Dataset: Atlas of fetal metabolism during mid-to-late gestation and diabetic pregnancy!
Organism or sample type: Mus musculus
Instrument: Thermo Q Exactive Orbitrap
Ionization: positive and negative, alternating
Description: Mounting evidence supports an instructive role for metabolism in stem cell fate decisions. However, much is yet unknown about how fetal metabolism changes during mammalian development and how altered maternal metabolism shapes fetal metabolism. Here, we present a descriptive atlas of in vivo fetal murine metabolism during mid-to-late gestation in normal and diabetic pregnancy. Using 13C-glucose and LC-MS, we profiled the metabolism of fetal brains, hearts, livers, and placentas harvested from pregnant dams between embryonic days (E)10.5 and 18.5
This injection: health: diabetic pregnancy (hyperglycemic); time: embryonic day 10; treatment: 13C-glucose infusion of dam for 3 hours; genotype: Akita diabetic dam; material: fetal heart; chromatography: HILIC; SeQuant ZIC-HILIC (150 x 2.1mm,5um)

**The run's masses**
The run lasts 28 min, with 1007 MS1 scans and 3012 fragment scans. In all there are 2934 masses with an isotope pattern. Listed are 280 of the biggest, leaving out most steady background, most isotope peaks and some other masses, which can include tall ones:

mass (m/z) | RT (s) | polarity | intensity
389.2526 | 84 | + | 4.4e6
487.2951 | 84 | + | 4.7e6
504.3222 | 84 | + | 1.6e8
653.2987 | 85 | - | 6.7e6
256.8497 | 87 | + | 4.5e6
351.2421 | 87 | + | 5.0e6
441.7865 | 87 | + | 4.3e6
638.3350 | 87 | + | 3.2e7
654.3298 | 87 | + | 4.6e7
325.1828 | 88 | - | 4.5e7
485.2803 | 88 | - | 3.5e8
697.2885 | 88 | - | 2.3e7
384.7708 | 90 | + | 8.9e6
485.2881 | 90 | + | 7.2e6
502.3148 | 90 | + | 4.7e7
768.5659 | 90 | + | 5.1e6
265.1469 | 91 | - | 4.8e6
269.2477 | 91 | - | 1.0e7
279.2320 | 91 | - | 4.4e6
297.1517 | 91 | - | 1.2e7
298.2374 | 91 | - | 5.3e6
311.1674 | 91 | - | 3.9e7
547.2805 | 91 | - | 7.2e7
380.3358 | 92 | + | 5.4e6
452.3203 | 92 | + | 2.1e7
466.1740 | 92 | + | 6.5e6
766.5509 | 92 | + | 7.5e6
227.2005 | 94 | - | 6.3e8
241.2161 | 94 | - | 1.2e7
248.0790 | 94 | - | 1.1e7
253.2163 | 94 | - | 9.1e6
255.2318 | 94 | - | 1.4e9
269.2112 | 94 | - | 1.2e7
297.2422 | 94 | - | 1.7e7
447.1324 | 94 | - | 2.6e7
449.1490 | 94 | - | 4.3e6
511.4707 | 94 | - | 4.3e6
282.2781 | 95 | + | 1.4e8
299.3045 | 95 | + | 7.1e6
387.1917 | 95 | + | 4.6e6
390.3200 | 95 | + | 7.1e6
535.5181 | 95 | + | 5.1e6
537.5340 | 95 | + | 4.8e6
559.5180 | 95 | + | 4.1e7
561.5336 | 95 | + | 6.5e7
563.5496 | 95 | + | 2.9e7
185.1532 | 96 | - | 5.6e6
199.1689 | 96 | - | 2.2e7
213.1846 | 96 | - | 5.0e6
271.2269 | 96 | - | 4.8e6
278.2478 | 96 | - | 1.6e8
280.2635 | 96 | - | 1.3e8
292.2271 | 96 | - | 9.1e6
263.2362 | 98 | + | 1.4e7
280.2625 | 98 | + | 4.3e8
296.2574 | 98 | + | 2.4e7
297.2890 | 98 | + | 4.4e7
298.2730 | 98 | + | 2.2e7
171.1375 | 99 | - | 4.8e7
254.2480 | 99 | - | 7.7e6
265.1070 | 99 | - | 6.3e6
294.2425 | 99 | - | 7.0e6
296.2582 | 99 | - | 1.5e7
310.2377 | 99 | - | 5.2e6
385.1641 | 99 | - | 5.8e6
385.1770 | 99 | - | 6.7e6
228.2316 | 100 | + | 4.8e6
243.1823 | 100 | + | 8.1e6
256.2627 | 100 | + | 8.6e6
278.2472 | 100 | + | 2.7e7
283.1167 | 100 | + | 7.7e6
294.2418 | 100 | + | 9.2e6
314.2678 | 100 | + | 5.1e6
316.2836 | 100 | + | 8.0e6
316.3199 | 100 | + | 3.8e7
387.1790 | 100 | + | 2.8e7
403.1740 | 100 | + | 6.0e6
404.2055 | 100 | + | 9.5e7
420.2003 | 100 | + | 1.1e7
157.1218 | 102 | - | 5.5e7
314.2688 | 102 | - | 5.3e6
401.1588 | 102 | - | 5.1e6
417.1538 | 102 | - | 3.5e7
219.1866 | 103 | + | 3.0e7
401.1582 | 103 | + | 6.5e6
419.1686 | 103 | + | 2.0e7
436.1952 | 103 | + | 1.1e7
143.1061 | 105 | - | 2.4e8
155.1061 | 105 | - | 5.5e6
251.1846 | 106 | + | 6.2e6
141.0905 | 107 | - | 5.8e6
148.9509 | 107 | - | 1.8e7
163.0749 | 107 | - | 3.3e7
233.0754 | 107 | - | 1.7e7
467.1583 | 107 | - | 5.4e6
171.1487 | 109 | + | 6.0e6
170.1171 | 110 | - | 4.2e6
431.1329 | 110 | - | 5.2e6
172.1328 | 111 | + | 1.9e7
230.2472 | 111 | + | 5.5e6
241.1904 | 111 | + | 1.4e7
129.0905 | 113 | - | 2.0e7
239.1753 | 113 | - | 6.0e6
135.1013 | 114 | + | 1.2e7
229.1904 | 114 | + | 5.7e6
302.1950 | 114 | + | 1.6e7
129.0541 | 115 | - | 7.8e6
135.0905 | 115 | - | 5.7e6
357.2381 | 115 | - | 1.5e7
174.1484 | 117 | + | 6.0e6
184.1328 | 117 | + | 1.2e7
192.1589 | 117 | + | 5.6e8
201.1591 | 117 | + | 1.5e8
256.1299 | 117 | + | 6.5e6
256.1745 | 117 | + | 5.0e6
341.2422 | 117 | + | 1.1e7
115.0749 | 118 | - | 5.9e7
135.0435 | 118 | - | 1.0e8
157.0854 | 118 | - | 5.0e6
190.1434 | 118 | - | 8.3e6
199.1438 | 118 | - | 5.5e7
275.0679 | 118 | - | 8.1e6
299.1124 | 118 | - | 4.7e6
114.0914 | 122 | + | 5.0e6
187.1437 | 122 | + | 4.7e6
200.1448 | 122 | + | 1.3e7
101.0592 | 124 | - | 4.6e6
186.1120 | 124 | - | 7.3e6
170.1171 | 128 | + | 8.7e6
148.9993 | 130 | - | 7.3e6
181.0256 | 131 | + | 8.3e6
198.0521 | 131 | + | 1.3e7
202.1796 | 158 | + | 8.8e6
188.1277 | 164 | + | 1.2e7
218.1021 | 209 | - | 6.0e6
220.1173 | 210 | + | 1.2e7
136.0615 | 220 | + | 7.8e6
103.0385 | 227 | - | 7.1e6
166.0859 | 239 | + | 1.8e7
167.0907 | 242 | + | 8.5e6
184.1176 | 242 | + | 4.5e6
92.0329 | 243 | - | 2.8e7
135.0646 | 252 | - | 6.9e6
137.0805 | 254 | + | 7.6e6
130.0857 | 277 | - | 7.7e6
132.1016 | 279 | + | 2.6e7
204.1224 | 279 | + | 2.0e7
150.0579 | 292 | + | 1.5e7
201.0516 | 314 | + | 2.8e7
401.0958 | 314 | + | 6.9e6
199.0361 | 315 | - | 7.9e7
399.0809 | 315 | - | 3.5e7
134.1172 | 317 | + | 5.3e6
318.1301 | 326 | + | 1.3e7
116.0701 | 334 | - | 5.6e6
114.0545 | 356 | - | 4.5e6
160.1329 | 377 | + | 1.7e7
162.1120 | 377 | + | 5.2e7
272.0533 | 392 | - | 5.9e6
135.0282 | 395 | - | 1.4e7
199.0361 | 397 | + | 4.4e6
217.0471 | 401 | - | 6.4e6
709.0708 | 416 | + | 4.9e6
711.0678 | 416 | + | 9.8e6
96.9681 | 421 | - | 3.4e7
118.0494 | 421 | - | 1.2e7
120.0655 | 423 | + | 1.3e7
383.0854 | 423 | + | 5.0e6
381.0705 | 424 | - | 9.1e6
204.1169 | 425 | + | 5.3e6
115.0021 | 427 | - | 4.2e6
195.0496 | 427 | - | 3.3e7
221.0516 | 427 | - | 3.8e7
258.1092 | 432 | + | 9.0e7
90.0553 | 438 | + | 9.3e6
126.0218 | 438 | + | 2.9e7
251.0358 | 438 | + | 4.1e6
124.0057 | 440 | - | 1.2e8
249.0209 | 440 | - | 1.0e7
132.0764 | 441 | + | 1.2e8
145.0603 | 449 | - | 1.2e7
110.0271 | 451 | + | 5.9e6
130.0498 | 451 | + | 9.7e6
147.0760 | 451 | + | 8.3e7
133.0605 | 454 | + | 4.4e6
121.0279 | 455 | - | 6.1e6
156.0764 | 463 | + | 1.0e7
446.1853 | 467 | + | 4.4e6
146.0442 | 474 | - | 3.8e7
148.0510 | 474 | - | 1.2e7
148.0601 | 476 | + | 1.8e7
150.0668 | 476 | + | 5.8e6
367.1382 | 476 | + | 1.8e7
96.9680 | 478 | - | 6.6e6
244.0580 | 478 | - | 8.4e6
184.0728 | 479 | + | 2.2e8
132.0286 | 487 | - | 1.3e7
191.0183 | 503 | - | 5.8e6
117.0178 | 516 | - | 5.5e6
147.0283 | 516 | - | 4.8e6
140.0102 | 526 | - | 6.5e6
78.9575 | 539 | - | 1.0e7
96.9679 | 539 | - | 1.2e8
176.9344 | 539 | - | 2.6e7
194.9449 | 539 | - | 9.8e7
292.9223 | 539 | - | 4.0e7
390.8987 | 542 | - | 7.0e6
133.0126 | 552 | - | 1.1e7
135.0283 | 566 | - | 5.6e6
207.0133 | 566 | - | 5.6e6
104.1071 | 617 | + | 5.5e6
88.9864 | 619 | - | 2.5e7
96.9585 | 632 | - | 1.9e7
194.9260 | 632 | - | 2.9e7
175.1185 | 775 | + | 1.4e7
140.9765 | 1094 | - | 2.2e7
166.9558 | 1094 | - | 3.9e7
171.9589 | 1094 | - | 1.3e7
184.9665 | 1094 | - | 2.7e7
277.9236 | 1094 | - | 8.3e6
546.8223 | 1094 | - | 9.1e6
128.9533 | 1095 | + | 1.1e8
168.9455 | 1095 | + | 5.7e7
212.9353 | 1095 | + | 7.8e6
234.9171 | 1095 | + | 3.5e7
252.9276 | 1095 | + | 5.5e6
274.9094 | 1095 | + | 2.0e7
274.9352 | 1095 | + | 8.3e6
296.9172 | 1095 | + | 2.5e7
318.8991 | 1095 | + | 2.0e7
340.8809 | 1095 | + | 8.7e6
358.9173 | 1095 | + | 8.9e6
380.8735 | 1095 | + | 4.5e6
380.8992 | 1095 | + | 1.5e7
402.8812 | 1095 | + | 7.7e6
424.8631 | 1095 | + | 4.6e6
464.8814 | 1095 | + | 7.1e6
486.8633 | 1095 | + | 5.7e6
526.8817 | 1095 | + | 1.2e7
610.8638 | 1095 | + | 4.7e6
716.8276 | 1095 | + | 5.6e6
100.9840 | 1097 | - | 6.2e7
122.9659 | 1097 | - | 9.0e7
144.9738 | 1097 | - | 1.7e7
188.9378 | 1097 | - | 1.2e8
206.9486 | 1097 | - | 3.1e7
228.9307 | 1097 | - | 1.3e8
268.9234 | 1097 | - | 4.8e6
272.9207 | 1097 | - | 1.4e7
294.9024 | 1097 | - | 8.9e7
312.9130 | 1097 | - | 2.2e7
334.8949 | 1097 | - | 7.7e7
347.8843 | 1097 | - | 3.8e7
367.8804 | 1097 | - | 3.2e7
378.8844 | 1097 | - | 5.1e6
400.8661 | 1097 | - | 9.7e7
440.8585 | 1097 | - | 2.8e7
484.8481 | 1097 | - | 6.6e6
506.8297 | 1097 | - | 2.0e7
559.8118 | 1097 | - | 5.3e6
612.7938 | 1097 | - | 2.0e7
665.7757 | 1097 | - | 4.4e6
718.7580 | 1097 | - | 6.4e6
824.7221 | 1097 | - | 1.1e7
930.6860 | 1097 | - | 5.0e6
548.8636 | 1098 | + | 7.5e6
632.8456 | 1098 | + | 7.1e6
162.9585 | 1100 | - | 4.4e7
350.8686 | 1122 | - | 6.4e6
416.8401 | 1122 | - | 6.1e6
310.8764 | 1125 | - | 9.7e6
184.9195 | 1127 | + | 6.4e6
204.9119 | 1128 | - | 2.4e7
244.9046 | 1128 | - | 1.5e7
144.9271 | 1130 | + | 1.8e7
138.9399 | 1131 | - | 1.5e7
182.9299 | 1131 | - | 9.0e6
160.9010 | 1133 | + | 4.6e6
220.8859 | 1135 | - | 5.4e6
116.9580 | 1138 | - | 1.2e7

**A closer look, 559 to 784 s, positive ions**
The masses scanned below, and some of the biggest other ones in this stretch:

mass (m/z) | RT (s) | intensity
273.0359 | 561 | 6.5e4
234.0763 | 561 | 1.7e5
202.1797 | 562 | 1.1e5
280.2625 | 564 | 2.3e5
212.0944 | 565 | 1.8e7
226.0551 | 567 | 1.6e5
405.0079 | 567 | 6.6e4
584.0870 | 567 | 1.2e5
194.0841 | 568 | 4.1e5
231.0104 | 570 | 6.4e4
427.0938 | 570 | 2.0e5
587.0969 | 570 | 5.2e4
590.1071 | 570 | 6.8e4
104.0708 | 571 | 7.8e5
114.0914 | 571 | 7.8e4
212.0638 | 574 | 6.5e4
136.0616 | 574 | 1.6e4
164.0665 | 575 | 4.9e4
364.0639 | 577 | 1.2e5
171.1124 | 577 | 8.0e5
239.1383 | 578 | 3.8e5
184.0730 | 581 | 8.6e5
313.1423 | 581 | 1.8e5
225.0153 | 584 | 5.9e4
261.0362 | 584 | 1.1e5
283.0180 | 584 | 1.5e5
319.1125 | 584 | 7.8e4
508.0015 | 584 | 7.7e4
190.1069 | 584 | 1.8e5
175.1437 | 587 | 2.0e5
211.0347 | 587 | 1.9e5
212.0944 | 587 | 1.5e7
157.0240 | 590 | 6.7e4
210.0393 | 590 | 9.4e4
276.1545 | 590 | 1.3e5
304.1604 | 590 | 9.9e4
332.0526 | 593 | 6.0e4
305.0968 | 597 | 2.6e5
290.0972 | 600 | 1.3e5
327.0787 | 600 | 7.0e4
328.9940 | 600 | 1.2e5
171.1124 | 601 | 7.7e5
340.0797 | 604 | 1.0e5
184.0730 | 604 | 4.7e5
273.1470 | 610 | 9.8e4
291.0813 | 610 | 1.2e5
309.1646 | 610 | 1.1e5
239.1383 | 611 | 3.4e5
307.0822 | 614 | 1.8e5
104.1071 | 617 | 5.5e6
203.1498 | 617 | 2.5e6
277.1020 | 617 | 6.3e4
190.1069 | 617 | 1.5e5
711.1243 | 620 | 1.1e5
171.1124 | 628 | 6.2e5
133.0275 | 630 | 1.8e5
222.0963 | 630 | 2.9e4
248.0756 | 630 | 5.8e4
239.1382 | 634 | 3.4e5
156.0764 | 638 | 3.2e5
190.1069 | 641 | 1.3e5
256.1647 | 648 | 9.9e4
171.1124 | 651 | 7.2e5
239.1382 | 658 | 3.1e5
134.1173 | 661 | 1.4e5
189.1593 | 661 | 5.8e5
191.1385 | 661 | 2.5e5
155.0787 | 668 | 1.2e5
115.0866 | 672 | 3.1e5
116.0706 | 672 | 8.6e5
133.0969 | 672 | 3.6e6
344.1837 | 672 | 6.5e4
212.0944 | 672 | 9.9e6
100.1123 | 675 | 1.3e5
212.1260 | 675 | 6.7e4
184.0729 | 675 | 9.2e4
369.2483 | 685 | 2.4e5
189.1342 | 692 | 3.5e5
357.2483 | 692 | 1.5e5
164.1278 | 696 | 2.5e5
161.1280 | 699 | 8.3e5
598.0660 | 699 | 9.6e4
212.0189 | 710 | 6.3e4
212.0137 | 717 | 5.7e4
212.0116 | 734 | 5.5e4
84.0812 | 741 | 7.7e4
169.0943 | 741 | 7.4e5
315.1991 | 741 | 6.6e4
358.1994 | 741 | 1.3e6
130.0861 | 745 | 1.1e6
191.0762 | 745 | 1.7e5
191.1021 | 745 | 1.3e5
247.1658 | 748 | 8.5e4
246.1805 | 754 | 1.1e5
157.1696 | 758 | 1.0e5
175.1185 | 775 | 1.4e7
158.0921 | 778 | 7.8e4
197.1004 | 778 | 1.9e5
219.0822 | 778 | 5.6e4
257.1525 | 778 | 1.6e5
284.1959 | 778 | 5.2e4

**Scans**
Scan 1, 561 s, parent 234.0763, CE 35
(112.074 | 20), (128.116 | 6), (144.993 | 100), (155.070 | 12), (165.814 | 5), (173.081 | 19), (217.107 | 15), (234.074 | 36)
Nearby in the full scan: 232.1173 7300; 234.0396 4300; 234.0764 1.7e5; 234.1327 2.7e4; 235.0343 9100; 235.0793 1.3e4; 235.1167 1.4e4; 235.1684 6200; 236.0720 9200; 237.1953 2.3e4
[M+Na]+ of C7H17NO4S; best candidate, uncertain: C[N+](C)(CCO)CCCS(=O)(=O)[O-]. (p = 0.59).
Annotated peaks:
144.993 C3H6NaO3S+
112.074 C4H11NNaO+
Possible structures for C7H17NO4S [M+Na]+ (probability):
C[N+](C)(CCO)CCCS(=O)(=O)[O-]: 0.59
none of these: 0.41

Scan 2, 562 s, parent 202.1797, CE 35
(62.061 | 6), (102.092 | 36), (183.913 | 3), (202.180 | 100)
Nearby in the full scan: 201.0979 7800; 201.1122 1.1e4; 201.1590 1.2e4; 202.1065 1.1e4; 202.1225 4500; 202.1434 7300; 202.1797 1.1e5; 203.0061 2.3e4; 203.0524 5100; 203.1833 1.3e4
Ion formula C11H24NO2+; adduct and structure open. (p = 0.98).
Annotated peaks:
202.180 C11H24NO2+ (precursor)
102.092 C5H12NO+
62.061 C2H8NO+
Possible structures for C11H23NO2 [M+H]+ (probability):
4-Hydroxy-1-(2-hydroxyethyl)-2,2,6,6-tetramethylpiperidine, CC1(C)CC(O)CC(C)(C)N1CCO: 0.23
none of these: 0.77

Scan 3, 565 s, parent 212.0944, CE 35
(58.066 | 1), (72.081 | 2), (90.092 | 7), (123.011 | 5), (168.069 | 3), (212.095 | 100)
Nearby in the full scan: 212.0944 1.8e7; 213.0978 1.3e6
Ion formula C7H18NO4S+; adduct and structure open. (p = 1.00).
Annotated peaks:
212.095 C7H18NO4S+ (precursor)
168.069 C5H14NO3S+
123.011 C3H7O3S+
90.092 C4H12NO+
72.081 C4H10N+
58.066 C3H8N+

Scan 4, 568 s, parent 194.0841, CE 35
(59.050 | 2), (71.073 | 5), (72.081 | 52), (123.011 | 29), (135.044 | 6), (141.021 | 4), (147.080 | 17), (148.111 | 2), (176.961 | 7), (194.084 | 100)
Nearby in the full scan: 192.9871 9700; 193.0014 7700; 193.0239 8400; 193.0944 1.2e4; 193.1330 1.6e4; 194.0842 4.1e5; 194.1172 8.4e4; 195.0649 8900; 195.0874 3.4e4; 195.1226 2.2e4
Ion formula probably C7H16NO3S+. (p = 0.77).
Annotated peaks:
194.084 C7H16NO3S+ (precursor)
123.011 C3H7O3S+
72.081 C4H10N+

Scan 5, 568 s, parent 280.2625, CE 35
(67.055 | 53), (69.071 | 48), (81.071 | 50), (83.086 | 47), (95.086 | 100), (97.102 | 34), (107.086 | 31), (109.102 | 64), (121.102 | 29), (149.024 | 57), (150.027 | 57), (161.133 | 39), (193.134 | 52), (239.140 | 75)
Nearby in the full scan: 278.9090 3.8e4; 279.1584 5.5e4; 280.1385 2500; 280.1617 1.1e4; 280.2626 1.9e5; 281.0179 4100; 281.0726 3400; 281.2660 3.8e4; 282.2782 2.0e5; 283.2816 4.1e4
Ion formula C18H34NO+; adduct and structure open. (p = 0.95).
Annotated peaks:
121.102 C9H13+
109.102 C8H13+
107.086 C8H11+
97.102 C7H13+
95.086 C7H11+
83.086 C6H11+
81.071 C6H9+
69.071 C5H9+
67.055 C5H7+

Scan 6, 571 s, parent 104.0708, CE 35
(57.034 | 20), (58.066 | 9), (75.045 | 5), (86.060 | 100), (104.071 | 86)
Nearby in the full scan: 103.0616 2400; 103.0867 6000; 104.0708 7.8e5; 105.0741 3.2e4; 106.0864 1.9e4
[M+H]+ of C4H9NO2; best candidate, uncertain: 3-aminoisobutanoic acid, CC(CN)C(=O)O. (p = 0.62).
Annotated peaks:
104.071 C4H10NO2+ (precursor)
86.060 C4H8NO+
75.045 C3H7O2+
58.066 C3H8N+
57.034 C3H5O+
Possible structures for C4H9NO2 [M+H]+ (probability):
3-aminoisobutanoic acid, CC(CN)C(=O)O: 0.62
none of these: 0.38

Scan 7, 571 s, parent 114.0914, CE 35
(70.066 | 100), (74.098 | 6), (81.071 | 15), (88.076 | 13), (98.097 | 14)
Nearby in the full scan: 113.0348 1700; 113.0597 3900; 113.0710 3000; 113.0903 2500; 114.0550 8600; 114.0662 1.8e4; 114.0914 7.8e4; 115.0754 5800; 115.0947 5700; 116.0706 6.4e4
Ion C6H12NO+, likely [M+H]+ of C6H11NO; structure open. (p = 0.82).
Annotated peaks:
88.076 C4H10NO+
70.066 C4H8N+
Possible structures for C6H13NO2 [M+H-H2O]+ (probability):
4-(2-Hydroxyethyl)morpholine, OCCN1CCOCC1: 0.10
none of these: 0.90

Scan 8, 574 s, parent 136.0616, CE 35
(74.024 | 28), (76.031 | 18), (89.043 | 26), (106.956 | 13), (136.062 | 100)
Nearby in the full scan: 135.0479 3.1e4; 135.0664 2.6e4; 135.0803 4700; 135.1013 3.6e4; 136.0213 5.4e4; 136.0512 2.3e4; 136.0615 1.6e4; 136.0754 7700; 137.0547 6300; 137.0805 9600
Ion formula probably C5H6N5+. This scan alone may not settle the call. The spectrum may be mixed.

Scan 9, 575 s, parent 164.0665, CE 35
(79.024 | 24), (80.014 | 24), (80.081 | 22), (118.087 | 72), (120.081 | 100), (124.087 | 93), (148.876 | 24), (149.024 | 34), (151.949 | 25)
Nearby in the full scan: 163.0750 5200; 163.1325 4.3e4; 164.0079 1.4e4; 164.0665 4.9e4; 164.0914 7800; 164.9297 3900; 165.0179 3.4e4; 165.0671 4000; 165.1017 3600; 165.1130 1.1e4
No confident formula. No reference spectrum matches.

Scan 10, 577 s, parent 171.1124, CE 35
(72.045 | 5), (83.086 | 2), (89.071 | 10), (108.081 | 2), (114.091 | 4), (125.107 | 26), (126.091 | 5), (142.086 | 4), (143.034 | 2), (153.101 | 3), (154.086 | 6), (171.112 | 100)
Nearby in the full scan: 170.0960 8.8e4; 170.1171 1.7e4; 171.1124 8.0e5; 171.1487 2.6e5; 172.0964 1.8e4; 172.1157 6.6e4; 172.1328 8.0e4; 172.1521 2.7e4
Ion formula C8H15N2O2+; adduct and structure open. (p = 0.99).
Annotated peaks:
171.112 C8H15N2O2+ (precursor)
154.086 C8H12NO2+
153.101 C8H13N2O+
142.086 C7H12NO2+
126.091 C7H12NO+
125.107 C7H13N2+
114.091 C6H12NO+
108.081 C7H10N+
89.071 C3H9N2O+
83.086 C6H11+
72.045 C3H6NO+
Possible structures for C8H14N2O2 [M+H]+ (probability):
1,5-diazecane-2,6-dione, O=C1CCCCNC(=O)CCN1: 0.10
none of these: 0.90

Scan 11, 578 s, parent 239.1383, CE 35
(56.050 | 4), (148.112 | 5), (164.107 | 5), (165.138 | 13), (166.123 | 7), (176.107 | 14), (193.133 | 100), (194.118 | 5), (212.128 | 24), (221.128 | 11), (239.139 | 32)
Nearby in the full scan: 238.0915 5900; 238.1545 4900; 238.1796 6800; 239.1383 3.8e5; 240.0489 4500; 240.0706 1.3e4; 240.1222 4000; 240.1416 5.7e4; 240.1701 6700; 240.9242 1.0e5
Ion formula C12H19N2O3+; adduct and structure open. (p = 0.98). Likely class: Carboxylic acids and derivatives.
Annotated peaks:
239.139 C12H19N2O3+ (precursor)
221.128 C12H17N2O2+
212.128 C11H18NO3+
194.118 C11H16NO2+
193.133 C11H17N2O+
176.107 C11H14NO+
166.123 C10H16NO+
165.138 C10H17N2+
164.107 C10H14NO+
148.112 C10H14N+
56.050 C3H6N+
Possible structures for C12H18N2O3 [M+H]+ (probability):
O=C(O)C1C2CNCC(C2)C2CCCC(=O)N21: 0.04
2-amino-6-(2-formyl-5-methylpyrrol-1-yl)hexanoic acid, Cc1ccc(C=O)n1CCCCC(N)C(=O)O (in silico): 0.04
O=C(O)C1CC2(CN1)CC1(CCCC1)NC2=O: 0.03
none of these: 0.89

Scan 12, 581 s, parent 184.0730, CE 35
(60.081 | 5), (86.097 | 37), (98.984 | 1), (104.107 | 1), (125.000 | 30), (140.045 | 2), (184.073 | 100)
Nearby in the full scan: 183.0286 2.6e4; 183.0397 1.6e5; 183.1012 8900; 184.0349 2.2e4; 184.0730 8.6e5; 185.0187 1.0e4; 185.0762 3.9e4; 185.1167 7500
Ion formula C5H15NO4P+; adduct and structure open. (p = 1.00).
Annotated peaks:
184.073 C5H15NO4P+ (precursor)
125.000 C2H6O4P+
86.097 C5H12N+
60.081 C3H10N+

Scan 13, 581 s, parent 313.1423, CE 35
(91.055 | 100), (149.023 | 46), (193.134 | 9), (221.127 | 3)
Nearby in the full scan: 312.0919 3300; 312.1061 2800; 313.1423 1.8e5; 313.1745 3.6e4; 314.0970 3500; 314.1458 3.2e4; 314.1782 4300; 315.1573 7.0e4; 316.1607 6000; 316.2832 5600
[M+H]+ of C19H20O4; probably Benzyl butyl phthalate, CCCCOC(=O)c1ccccc1C(=O)OCc1ccccc1 or a near isomer. (p = 0.86).
Annotated peaks:
149.023 C8H5O3+
91.055 C7H7+

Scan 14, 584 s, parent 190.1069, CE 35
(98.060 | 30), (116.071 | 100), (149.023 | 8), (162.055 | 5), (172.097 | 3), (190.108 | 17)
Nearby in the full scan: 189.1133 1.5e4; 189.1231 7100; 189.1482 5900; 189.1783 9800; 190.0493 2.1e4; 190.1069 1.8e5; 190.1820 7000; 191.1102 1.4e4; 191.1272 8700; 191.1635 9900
Ion formula C8H16NO4+; adduct and structure open. (p = 1.00).
Annotated peaks:
190.108 C8H16NO4+ (precursor)
116.071 C5H10NO2+
98.060 C5H8NO+

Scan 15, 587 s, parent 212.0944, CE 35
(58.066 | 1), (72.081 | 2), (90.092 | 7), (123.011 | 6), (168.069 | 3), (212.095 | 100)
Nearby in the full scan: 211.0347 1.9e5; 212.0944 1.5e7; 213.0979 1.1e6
Ion formula C7H18NO4S+; adduct and structure open. (p = 1.00).
Annotated peaks:
212.095 C7H18NO4S+ (precursor)
168.069 C5H14NO3S+
123.011 C3H7O3S+
90.092 C4H12NO+
72.081 C4H10N+
58.066 C3H8N+

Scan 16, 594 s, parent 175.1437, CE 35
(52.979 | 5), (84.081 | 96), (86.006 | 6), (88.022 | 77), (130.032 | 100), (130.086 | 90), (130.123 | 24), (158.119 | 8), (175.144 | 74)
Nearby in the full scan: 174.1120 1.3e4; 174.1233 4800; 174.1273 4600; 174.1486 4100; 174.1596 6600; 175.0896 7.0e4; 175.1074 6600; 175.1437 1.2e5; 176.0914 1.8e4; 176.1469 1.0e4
Ion formula probably C8H19N2O2+. This ion alone may not settle the call. (p = 0.75).
Annotated peaks:
175.144 C8H19N2O2+ (precursor)
130.123 C7H16NO+
130.086 C6H12NO2+
84.081 C5H10N+

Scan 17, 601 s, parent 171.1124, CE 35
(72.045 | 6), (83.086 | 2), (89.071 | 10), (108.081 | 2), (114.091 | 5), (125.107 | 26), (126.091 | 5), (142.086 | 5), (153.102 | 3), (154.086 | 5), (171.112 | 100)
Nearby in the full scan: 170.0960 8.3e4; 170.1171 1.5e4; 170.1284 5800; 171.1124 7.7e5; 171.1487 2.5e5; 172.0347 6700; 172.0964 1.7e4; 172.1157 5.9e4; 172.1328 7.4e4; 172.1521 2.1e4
Ion formula C8H15N2O2+; adduct and structure open. (p = 0.99).
Annotated peaks:
171.112 C8H15N2O2+ (precursor)
154.086 C8H12NO2+
153.102 C8H13N2O+
142.086 C7H12NO2+
126.091 C7H12NO+
125.107 C7H13N2+
114.091 C6H12NO+
108.081 C7H10N+
89.071 C3H9N2O+
83.086 C6H11+
72.045 C3H6NO+
Possible structures for C8H14N2O2 [M+H]+ (probability):
1,5-diazecane-2,6-dione, O=C1CCCCNC(=O)CCN1: 0.10
none of these: 0.90

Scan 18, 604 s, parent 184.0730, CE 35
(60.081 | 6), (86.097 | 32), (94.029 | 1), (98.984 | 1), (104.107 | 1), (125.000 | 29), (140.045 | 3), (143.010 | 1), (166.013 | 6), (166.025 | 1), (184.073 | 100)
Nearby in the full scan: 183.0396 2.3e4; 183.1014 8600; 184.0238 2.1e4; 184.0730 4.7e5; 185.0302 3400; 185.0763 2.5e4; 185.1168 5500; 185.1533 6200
Ion formula C5H15NO4P+; adduct and structure open. (p = 1.00).
Annotated peaks:
184.073 C5H15NO4P+ (precursor)
125.000 C2H6O4P+
94.029 C5H4NO+
86.097 C5H12N+
60.081 C3H10N+

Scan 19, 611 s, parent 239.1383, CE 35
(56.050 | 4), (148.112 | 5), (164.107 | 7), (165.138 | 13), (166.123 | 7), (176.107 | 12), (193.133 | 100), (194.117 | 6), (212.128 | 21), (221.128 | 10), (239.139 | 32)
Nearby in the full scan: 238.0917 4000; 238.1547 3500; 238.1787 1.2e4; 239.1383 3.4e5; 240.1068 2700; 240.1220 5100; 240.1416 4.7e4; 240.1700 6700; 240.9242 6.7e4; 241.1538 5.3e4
Ion formula C12H19N2O3+; adduct and structure open. (p = 0.98). Likely class: Carboxylic acids and derivatives.
Annotated peaks:
239.139 C12H19N2O3+ (precursor)
221.128 C12H17N2O2+
212.128 C11H18NO3+
194.117 C11H16NO2+
193.133 C11H17N2O+
176.107 C11H14NO+
166.123 C10H16NO+
165.138 C10H17N2+
164.107 C10H14NO+
148.112 C10H14N+
Possible structures for C12H18N2O3 [M+H]+ (probability):
O=C(O)C1C2CNCC(C2)C2CCCC(=O)N21: 0.04
2-amino-6-(2-formyl-5-methylpyrrol-1-yl)hexanoic acid, Cc1ccc(C=O)n1CCCCC(N)C(=O)O (in silico): 0.04
O=C(O)C1CC2(CN1)CC1(CCCC1)NC2=O: 0.03
none of these: 0.89

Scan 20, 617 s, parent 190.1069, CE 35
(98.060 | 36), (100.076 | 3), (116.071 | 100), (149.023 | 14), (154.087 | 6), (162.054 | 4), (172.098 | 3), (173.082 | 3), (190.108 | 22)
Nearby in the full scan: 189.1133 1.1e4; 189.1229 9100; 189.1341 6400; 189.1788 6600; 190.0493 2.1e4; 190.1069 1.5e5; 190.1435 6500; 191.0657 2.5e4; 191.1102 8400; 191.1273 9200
Ion formula C8H16NO4+; adduct and structure open. (p = 1.00).
Annotated peaks:
190.108 C8H16NO4+ (precursor)
154.087 C8H12NO2+
116.071 C5H10NO2+
98.060 C5H8NO+

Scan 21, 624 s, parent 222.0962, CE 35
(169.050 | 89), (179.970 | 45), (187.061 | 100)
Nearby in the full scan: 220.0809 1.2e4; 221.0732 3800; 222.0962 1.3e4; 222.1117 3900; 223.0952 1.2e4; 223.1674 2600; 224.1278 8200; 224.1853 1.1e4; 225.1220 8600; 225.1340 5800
Ion formula probably C8H16NO6+. (p = 0.72).
Annotated peaks:
187.061 C8H11O5+
169.050 C8H9O4+

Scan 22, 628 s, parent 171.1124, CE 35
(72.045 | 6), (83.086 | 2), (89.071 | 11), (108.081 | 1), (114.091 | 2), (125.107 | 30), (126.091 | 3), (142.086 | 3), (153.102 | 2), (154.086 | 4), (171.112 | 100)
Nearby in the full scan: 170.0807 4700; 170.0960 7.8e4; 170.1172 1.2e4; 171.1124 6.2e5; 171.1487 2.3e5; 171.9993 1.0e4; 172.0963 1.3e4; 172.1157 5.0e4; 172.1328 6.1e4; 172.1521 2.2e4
Ion formula C8H15N2O2+; adduct and structure open. (p = 0.99).
Annotated peaks:
171.112 C8H15N2O2+ (precursor)
154.086 C8H12NO2+
153.102 C8H13N2O+
142.086 C7H12NO2+
126.091 C7H12NO+
125.107 C7H13N2+
114.091 C6H12NO+
108.081 C7H10N+
89.071 C3H9N2O+
83.086 C6H11+
72.045 C3H6NO+
Possible structures for C8H14N2O2 [M+H]+ (probability):
1,5-diazecane-2,6-dione, O=C1CCCCNC(=O)CCN1: 0.10
none of these: 0.90

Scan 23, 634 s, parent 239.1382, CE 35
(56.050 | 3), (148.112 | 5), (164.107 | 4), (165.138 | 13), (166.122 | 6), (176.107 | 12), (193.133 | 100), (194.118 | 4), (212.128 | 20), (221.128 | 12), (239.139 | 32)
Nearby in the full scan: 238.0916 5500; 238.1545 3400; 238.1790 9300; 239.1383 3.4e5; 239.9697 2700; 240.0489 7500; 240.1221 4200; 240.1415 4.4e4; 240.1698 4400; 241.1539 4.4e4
Ion formula C12H19N2O3+; adduct and structure open. (p = 0.98). Likely class: Carboxylic acids and derivatives.
Annotated peaks:
239.139 C12H19N2O3+ (precursor)
221.128 C12H17N2O2+
212.128 C11H18NO3+
194.118 C11H16NO2+
193.133 C11H17N2O+
176.107 C11H14NO+
166.122 C10H16NO+
165.138 C10H17N2+
164.107 C10H14NO+
148.112 C10H14N+
Possible structures for C12H18N2O3 [M+H]+ (probability):
O=C(O)C1C2CNCC(C2)C2CCCC(=O)N21: 0.04
2-amino-6-(2-formyl-5-methylpyrrol-1-yl)hexanoic acid, Cc1ccc(C=O)n1CCCCC(N)C(=O)O (in silico): 0.04
O=C(O)C1CC2(CN1)CC1(CCCC1)NC2=O: 0.03
none of these: 0.89

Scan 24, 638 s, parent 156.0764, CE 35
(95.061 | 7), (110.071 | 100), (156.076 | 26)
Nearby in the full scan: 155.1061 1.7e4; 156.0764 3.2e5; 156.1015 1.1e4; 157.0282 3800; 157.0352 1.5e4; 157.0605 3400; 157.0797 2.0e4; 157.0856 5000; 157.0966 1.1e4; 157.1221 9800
histidine, NC(Cc1c[nH]cn1)C(=O)O; C6H9N3O2, [M+H]+. No standard was run. (p = 0.91). Likely class: Carboxylic acids and derivatives.
Annotated peaks:
156.076 C6H10N3O2+ (precursor)
110.071 C5H8N3+ histidine immonium
95.061 C5H7N2+
Possible structures for C6H9N3O2 [M+H]+ (probability):
histidine, NC(Cc1c[nH]cn1)C(=O)O: 0.91
none of these: 0.09

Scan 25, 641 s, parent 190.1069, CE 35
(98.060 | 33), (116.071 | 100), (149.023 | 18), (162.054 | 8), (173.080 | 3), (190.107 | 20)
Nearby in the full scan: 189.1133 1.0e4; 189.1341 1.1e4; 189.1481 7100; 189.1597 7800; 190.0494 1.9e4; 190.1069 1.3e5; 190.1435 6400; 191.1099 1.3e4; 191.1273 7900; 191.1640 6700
Ion formula C8H16NO4+; adduct and structure open. (p = 1.00).
Annotated peaks:
190.107 C8H16NO4+ (precursor)
116.071 C5H10NO2+
98.060 C5H8NO+

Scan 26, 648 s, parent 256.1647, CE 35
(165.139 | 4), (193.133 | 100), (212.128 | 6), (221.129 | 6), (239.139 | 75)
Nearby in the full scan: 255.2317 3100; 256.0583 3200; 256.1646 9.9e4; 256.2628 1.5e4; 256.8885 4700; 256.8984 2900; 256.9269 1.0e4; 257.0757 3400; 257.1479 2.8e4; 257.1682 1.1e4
Ion C12H22N3O3+, likely [M+NH4]+ of C12H18N2O3; structure open. (p = 0.94).
Annotated peaks:
239.139 C12H19N2O3+
221.129 C12H17N2O2+
212.128 C11H18NO3+
193.133 C11H17N2O+
165.139 C10H17N2+

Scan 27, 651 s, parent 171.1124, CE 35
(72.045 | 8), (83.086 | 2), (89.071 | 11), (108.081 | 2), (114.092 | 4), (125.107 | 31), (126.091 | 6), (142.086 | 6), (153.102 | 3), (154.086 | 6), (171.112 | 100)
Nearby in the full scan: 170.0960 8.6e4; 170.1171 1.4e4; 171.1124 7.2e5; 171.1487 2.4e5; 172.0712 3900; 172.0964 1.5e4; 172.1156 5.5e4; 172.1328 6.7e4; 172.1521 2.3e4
Ion formula C8H15N2O2+; adduct and structure open. (p = 0.99).
Annotated peaks:
171.112 C8H15N2O2+ (precursor)
154.086 C8H12NO2+
153.102 C8H13N2O+
142.086 C7H12NO2+
126.091 C7H12NO+
125.107 C7H13N2+
114.092 C6H12NO+
108.081 C7H10N+
89.071 C3H9N2O+
83.086 C6H11+
72.045 C3H6NO+
Possible structures for C8H14N2O2 [M+H]+ (probability):
1,5-diazecane-2,6-dione, O=C1CCCCNC(=O)CCN1: 0.10
none of these: 0.90

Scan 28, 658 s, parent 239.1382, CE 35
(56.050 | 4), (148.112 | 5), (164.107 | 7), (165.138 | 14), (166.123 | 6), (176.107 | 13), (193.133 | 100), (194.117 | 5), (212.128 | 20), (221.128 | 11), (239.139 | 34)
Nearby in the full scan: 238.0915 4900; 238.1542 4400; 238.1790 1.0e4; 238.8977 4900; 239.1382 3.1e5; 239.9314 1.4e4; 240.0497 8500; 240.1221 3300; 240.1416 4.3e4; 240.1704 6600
Ion formula C12H19N2O3+; adduct and structure open. (p = 0.98).
Annotated peaks:
239.139 C12H19N2O3+ (precursor)
221.128 C12H17N2O2+
212.128 C11H18NO3+
194.117 C11H16NO2+
193.133 C11H17N2O+
176.107 C11H14NO+
166.123 C10H16NO+
165.138 C10H17N2+
164.107 C10H14NO+
148.112 C10H14N+
Possible structures for C12H18N2O3 [M+H]+ (probability):
O=C(O)C1C2CNCC(C2)C2CCCC(=O)N21: 0.04
2-amino-6-(2-formyl-5-methylpyrrol-1-yl)hexanoic acid, Cc1ccc(C=O)n1CCCCC(N)C(=O)O (in silico): 0.04
O=C(O)C1CC2(CN1)CC1(CCCC1)NC2=O: 0.03
none of these: 0.89

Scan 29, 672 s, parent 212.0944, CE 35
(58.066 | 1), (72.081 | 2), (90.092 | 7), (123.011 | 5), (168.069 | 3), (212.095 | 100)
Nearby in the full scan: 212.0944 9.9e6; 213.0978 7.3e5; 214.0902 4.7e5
Ion formula C7H18NO4S+; adduct and structure open. (p = 1.00). Likely class: Organic sulfonic acids and derivatives.
Annotated peaks:
212.095 C7H18NO4S+ (precursor)
168.069 C5H14NO3S+
123.011 C3H7O3S+
90.092 C4H12NO+
72.081 C4H10N+
58.066 C3H8N+

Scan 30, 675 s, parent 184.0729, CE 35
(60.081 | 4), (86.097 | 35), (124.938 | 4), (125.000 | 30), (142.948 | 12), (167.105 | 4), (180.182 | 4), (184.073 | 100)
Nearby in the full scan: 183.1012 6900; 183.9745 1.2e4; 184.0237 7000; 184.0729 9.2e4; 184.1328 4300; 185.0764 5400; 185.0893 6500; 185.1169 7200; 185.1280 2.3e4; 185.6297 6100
Phosphocholine, C[N+](C)(C)CCOP(=O)([O-])O; C5H15NO4P, [M]+. No standard was run. (p = 0.93).
Annotated peaks:
184.073 C5H15NO4P+ (precursor)
125.000 C2H6O4P+
86.097 C5H12N+
60.081 C3H10N+ protonated trimethylamine
Possible structures for C5H14NO4P [M]+ (probability):
Phosphocholine, C[N+](C)(C)CCOP(=O)([O-])O: 0.93
none of these: 0.07

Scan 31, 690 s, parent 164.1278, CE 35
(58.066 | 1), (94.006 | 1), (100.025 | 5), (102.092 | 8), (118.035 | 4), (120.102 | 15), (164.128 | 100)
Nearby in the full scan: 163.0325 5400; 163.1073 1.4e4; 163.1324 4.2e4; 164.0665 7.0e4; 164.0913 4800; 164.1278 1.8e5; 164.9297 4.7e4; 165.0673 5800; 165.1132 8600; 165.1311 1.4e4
[M]+ of C7H18NO3; a weak lead is tris(2-hydroxyethyl)-methylazanium, C[N+](CCO)(CCO)CCO or something close to it. (p = 0.52).
Annotated peaks:
164.128 C7H18NO3+ (precursor)
120.102 C5H14NO2+
102.092 C5H12NO+
58.066 C3H8N+
Possible structures for C7H18NO3 [M]+ (probability):
tris(2-hydroxyethyl)-methylazanium, C[N+](CCO)(CCO)CCO: 0.42
none of these: 0.58

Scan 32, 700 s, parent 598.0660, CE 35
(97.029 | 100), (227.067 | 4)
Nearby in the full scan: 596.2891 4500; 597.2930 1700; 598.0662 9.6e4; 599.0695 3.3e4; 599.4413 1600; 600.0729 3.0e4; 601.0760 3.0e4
Ion C15H26N3O18P2+, likely [M+NH4]+ of C15H22N2O18P2; structure open. (p = 0.97).
Annotated peaks:
97.029 C5H5O2+

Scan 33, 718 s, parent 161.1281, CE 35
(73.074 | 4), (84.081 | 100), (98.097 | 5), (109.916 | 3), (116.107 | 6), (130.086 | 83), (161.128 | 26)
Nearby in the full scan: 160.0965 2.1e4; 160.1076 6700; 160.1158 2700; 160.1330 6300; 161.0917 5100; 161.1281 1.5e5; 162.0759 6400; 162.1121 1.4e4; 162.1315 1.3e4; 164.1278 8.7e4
Ion formula C7H17N2O2+; adduct and structure open. (p = 1.00).
Annotated peaks:
161.128 C7H17N2O2+ (precursor)
130.086 C6H12NO2+
116.107 C6H14NO+
98.097 C6H12N+
84.081 C5H10N+

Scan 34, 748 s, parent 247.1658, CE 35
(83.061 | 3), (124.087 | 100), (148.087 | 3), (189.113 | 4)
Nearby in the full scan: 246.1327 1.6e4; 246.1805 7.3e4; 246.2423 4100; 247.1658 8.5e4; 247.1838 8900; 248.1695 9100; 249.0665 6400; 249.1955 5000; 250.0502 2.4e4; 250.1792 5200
Ion formula probably C12H19N6+. (p = 0.74).
Annotated peaks:
124.087 C6H10N3+

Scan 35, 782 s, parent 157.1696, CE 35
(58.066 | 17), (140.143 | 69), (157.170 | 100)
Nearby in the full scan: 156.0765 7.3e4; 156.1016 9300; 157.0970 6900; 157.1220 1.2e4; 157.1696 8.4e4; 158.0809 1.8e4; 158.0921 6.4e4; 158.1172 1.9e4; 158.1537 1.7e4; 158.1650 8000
Ion formula C9H21N2+; adduct and structure open. (p = 0.98).
Annotated peaks:
157.170 C9H21N2+ (precursor)
140.143 C9H18N+
58.066 C3H8N+

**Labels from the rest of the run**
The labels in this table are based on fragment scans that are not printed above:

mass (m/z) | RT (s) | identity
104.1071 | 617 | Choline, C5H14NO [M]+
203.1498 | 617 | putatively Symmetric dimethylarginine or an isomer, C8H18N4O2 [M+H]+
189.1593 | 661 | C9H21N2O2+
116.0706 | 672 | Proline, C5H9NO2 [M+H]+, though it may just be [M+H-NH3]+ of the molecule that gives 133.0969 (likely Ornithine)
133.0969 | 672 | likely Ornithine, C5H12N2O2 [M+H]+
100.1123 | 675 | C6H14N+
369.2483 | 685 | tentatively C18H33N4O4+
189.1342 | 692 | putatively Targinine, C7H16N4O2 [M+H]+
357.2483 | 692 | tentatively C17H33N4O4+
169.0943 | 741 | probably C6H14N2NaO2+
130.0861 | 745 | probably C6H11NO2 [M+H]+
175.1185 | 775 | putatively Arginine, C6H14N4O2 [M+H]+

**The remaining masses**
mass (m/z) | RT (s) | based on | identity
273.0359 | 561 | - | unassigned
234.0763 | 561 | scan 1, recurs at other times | tentatively C[N+](C)(CCO)CCCS(=O)(=O)[O-], C7H17NO4S [M+Na]+, usually a lab contaminant (perhaps background, or a peak's tail)
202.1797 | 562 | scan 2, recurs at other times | C11H24NO2+ (perhaps background, or a peak's tail)
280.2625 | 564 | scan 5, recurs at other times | C18H34NO+ (perhaps background, or a peak's tail)
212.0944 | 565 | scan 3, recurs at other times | C7H18NO4S+ (perhaps background, or a peak's tail)
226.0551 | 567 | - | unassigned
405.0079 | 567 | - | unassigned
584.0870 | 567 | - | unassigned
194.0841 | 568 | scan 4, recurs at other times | tentatively C7H16NO3S+ (perhaps background, or a peak's tail)
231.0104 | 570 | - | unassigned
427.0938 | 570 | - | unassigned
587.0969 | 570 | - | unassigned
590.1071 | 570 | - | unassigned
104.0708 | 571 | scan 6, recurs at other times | tentatively 3-aminoisobutanoic acid, C4H9NO2 [M+H]+ (perhaps background, or a peak's tail)
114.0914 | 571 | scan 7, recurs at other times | probably C6H11NO [M+H]+ (perhaps background, or a peak's tail)
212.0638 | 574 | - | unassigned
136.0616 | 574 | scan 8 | tentatively C5H6N5+ (the spectrum may be mixed)
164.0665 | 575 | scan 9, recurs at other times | unassigned (perhaps background, or a peak's tail)
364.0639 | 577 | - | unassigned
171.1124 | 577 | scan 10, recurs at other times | C8H15N2O2+ (perhaps background, or a peak's tail)
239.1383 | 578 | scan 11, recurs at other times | C12H19N2O3+ (perhaps background, or a peak's tail)
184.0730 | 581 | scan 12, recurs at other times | C5H15NO4P+ (perhaps background, or a peak's tail)
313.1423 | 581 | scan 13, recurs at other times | likely Benzyl butyl phthalate or an isomer, C19H20O4 [M+H]+, usually a lab contaminant (perhaps background, or a peak's tail)
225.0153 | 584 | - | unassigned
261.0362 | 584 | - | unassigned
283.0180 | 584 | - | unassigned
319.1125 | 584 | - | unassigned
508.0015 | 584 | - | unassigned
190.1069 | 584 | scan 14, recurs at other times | C8H16NO4+ (perhaps background, or a peak's tail)
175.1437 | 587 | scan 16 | tentatively C8H19N2O2+
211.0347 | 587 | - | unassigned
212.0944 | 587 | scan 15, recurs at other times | C7H18NO4S+ (perhaps background, or a peak's tail)
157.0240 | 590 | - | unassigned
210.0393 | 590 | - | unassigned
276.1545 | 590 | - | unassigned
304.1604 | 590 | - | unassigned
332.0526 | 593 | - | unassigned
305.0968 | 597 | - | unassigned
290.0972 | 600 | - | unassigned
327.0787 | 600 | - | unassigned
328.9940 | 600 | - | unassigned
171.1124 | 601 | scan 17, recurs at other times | C8H15N2O2+ (perhaps background, or a peak's tail)
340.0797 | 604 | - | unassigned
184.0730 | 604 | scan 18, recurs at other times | C5H15NO4P+ (perhaps background, or a peak's tail)
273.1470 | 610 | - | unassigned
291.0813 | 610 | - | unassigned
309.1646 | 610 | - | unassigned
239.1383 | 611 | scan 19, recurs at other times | C12H19N2O3+ (perhaps background, or a peak's tail)
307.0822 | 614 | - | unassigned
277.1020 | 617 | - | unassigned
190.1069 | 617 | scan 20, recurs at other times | C8H16NO4+ (perhaps background, or a peak's tail)
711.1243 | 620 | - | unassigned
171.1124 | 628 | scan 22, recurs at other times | C8H15N2O2+ (perhaps background, or a peak's tail)
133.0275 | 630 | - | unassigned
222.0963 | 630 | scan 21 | tentatively C8H16NO6+
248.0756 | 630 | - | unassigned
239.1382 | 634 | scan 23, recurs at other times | C12H19N2O3+ (perhaps background, or a peak's tail)
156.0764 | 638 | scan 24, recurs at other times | histidine, C6H9N3O2 [M+H]+ (perhaps background, or a peak's tail)
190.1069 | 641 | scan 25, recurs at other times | C8H16NO4+ (perhaps background, or a peak's tail)
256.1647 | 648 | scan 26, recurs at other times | probably C12H18N2O3 [M+NH4]+ (perhaps background, or a peak's tail)
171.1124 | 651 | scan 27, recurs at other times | C8H15N2O2+ (perhaps background, or a peak's tail)
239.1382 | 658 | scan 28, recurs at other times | C12H19N2O3+ (perhaps background, or a peak's tail)
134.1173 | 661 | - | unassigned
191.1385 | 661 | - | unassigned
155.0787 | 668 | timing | probably [M+Na]+ of the molecule that gives 133.0969 (likely Ornithine)
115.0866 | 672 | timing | probably [M+H-H2O]+ of the molecule that gives 133.0969 (likely Ornithine)
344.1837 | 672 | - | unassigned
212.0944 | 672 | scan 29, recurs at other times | C7H18NO4S+ (perhaps background, or a peak's tail)
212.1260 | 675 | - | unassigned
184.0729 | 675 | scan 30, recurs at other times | Phosphocholine, C5H15NO4P [M]+ (perhaps background, or a peak's tail)
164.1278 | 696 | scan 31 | tentatively tris(2-hydroxyethyl)-methylazanium or an isomer, C7H18NO3 [M]+, usually a lab contaminant
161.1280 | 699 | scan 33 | C7H17N2O2+
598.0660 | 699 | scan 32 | probably C15H22N2O18P2 [M+NH4]+
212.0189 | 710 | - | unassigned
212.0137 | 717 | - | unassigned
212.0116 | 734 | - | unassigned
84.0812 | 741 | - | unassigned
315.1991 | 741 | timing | probably [2M+Na]+ of the molecule that gives 169.0943 (C6H14N2O2)
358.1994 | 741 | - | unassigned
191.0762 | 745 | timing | probably [M+2Na-H]+ of the molecule that gives 169.0943 (C6H14N2O2)
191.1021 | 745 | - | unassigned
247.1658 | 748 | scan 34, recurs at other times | tentatively C12H19N6+ (perhaps background, or a peak's tail)
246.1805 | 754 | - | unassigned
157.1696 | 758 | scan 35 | C9H21N2+
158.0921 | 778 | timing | probably [M+H-NH3]+ of the molecule that gives 175.1185 (putatively Arginine)
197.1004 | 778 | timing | probably [M+Na]+ of the molecule that gives 175.1185 (putatively Arginine)
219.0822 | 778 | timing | probably [M+2Na-H]+ of the molecule that gives 175.1185 (putatively Arginine)
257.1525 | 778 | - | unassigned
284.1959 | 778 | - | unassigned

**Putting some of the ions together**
- At 672 s, 3 masses probably come from one molecule, likely Ornithine (C5H12N2O2): 133.0969 [M+H]+, 155.0787 [M+Na]+ and 115.0866 [M+H-H2O]+.
- At 741 s, 3 masses probably come from one molecule, C6H14N2O2: 169.0943 [M+Na]+, 191.0762 [M+2Na-H]+ and 315.1991 [2M+Na]+.
- At 775 s, 4 masses probably come from one molecule, putatively Arginine (C6H14N4O2): 175.1185 [M+H]+, 197.1004 [M+Na]+, 219.0822 [M+2Na-H]+ and 158.0921 [M+H-NH3]+.